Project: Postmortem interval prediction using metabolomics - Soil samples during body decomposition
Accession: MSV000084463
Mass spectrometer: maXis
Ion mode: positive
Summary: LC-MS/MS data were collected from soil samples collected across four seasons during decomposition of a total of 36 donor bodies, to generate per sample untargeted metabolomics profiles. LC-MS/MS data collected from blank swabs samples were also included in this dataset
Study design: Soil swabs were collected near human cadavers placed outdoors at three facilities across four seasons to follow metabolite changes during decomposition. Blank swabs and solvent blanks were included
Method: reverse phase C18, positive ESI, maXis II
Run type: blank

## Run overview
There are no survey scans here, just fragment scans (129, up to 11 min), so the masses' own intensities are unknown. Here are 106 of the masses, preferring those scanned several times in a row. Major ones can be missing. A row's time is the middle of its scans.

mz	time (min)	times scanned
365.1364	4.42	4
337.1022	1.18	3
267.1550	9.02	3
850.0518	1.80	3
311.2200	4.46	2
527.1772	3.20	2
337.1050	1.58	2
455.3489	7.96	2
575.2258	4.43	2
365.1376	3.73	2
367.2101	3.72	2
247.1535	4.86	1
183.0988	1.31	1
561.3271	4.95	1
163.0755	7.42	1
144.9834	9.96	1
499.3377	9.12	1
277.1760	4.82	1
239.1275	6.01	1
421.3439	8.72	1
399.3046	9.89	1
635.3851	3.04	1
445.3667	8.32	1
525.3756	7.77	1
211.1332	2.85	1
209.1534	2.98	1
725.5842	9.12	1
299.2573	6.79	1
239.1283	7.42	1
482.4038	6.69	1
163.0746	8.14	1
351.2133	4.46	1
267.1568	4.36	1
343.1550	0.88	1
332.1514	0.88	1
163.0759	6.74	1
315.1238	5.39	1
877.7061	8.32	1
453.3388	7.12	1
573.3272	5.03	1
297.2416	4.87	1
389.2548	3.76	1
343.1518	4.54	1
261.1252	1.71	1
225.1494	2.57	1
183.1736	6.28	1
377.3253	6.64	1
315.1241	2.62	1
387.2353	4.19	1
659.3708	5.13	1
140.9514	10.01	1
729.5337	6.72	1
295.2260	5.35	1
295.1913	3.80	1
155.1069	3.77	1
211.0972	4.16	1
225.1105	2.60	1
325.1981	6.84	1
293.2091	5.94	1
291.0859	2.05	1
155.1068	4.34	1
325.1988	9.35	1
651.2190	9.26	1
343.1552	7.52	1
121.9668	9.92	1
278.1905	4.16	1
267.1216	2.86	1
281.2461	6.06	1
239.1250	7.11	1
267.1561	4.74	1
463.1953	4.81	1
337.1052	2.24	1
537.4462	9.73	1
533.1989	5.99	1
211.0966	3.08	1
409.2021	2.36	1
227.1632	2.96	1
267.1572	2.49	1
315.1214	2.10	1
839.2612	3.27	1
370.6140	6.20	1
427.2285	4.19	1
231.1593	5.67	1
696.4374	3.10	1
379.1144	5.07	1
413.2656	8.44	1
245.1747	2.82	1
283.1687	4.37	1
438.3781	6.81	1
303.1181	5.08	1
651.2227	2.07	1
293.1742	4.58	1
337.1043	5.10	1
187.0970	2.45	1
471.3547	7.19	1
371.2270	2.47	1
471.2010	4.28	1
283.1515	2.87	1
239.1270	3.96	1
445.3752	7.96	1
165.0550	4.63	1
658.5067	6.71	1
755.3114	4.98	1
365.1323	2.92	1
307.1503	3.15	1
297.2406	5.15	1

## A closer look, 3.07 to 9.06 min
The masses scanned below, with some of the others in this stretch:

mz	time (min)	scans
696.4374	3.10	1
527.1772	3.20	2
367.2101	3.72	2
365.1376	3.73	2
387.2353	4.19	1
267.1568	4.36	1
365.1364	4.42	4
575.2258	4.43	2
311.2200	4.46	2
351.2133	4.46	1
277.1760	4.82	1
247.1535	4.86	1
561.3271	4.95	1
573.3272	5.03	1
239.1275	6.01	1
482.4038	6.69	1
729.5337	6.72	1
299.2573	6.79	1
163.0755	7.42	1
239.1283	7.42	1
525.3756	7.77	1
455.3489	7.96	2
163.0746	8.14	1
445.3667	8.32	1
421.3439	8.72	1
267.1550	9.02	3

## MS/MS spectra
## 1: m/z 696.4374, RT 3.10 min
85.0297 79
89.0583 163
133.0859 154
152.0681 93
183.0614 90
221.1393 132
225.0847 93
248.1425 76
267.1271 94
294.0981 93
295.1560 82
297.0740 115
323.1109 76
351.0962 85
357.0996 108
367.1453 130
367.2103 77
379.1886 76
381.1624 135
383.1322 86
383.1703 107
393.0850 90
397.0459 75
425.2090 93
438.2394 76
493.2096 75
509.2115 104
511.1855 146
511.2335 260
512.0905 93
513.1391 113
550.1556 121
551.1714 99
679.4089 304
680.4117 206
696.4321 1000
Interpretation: Ion formula probably C30H66NO16+. A better scan would help confirm this.

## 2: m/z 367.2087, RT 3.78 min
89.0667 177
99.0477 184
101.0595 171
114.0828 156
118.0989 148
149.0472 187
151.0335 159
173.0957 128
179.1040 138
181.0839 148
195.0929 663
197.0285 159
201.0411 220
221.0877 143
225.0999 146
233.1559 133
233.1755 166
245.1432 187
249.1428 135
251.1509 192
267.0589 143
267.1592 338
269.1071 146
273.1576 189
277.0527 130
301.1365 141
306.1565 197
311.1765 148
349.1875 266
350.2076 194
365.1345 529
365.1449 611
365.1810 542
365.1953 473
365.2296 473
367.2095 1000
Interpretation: Fragments with one fitting formula: 118.0989 C4H12N3O+. Formula: undetermined. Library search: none.

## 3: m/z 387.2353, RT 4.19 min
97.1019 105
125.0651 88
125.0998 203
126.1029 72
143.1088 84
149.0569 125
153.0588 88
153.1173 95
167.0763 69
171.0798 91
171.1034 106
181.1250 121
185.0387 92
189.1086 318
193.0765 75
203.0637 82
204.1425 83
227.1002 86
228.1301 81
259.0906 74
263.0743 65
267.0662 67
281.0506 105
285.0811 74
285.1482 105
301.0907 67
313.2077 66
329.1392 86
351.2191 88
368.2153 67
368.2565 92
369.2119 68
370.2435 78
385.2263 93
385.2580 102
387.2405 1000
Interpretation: Ion formula probably C20H35O7+. This ion alone may not settle the call.

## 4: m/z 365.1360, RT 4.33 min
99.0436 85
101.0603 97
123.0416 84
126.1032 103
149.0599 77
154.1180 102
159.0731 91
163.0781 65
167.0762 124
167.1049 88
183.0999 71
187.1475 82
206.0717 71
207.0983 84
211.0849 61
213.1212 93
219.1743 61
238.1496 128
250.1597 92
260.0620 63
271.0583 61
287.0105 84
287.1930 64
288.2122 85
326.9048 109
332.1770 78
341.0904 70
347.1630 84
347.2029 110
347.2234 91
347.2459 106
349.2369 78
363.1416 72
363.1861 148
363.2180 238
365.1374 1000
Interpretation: Composition C20H22NaO5+; not identified further. This ion alone may not settle the call.

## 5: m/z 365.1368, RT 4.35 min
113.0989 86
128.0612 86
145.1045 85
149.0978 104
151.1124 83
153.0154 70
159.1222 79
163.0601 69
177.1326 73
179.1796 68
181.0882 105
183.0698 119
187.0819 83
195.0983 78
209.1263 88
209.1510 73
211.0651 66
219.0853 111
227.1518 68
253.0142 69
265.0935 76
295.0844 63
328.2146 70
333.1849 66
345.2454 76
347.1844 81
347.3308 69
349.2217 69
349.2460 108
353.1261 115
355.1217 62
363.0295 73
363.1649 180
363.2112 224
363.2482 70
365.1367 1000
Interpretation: Ion formula probably C20H22NaO5+. This ion alone may not settle the call.

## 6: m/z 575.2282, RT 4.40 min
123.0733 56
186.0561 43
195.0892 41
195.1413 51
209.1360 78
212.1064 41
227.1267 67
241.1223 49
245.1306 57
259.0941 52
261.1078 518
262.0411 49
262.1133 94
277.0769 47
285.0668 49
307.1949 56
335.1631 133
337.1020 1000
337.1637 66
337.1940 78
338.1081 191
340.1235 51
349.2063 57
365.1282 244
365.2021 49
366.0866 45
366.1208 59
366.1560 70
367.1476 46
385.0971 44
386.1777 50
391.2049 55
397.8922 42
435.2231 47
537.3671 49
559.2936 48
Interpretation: Ion formula probably C31H36NaO9+. A better scan would help confirm this.
Annotated peaks: 209.1360: C9H21O5+; 261.1078: C13H18NaO4+; 337.1020: C18H18NaO5+; 367.1476: C20H24NaO5+

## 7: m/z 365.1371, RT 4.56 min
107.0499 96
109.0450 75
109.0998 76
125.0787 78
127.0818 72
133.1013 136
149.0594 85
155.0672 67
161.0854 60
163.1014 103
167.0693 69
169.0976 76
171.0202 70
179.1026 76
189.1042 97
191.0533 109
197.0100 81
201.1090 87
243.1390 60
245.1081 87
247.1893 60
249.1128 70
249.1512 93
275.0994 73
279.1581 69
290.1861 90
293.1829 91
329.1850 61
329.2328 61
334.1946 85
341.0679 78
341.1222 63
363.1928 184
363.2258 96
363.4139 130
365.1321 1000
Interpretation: Ion formula probably C20H22NaO5+. This ion alone may not settle the call.

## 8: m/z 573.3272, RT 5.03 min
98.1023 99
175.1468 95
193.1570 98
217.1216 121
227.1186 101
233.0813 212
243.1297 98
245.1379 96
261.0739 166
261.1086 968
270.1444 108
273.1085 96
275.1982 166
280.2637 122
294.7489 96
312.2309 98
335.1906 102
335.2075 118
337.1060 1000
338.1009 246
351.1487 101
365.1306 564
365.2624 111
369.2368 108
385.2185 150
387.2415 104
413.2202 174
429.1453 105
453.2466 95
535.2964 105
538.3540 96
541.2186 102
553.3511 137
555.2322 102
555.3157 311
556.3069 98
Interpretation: Losses from the precursor: H2O to 555.3157. Candidate ion formulas, none certain: C30H45N4O7+ 0.18. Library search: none.

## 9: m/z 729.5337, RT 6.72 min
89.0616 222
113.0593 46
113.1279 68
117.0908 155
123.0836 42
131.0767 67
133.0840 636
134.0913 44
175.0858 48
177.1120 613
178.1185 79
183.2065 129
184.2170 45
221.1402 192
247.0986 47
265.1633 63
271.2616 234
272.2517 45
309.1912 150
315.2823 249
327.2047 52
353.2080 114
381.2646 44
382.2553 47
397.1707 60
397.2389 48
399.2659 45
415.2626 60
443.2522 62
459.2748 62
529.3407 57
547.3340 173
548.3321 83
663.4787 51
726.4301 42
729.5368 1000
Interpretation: Ion formula probably C37H77O13+.
Annotated peaks: 113.0593: C6H9O2+; 117.0908: C6H13O2+; 133.0840: C6H13O3+; 177.1120: C8H17O4+; 221.1402: C10H21O5+; 247.0986: C14H15O4+; 265.1633: C12H25O6+; 271.2616: C17H35O2+; 309.1912: C14H29O7+; 327.2047: C14H31O8+; 353.2080: C23H29O3+; 381.2646: C22H37O5+; 397.1707: C16H29O11+; 399.2659: C29H35O+; 443.2522: C19H39O11+; 459.2748: C20H43O11+; 547.3340: C24H51O13+ loss of C13H26; 729.5368: C37H77O13+ precursor
Candidates for C37H76O13 [M+H]+, with the chance of each: CCCCCCCCCCCCCOCCOCCOCCOCCOCCOCCOCCOCCOCCOCCOCCOCCO: 0.15; CC(C)CCCCCCCCCCOCCOCCOCCOCCOCCOCCOCCOCCOCCOCCOCCOCCO: 0.06; other: 0.79

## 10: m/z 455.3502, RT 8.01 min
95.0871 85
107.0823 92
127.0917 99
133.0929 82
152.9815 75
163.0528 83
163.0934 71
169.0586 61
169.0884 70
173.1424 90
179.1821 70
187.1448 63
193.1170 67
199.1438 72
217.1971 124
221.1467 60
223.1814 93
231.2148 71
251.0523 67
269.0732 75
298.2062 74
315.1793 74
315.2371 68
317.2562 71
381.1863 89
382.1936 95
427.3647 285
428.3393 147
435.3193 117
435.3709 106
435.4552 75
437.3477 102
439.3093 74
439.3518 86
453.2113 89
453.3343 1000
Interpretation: Ion formula probably C30H47O3+.

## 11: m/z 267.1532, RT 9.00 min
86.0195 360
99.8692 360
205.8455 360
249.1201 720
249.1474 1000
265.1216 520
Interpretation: Ion formula probably C13H24NaO4+. A better scan would help confirm this.

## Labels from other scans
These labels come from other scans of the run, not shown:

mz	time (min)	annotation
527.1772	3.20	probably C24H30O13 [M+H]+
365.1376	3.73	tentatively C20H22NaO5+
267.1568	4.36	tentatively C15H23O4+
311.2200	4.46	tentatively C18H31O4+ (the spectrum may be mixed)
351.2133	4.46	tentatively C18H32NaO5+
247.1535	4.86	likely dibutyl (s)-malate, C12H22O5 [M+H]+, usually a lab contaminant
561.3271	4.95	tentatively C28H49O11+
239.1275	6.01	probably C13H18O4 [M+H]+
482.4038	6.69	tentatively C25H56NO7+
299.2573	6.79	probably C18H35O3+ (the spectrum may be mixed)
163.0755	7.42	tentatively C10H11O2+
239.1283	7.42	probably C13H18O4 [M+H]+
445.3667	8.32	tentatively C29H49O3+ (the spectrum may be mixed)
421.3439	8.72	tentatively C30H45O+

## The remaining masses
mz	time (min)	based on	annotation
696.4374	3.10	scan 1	tentatively C30H66NO16+
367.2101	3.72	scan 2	not assigned
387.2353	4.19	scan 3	tentatively C20H35O7+
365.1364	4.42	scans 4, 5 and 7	probably C20H22NaO5+
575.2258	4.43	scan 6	tentatively C31H36NaO9+
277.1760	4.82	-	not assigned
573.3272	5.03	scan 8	not assigned
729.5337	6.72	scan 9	tentatively C37H77O13+
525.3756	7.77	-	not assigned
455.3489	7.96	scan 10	tentatively C30H47O3+
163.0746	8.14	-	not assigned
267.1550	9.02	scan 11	tentatively C13H24NaO4+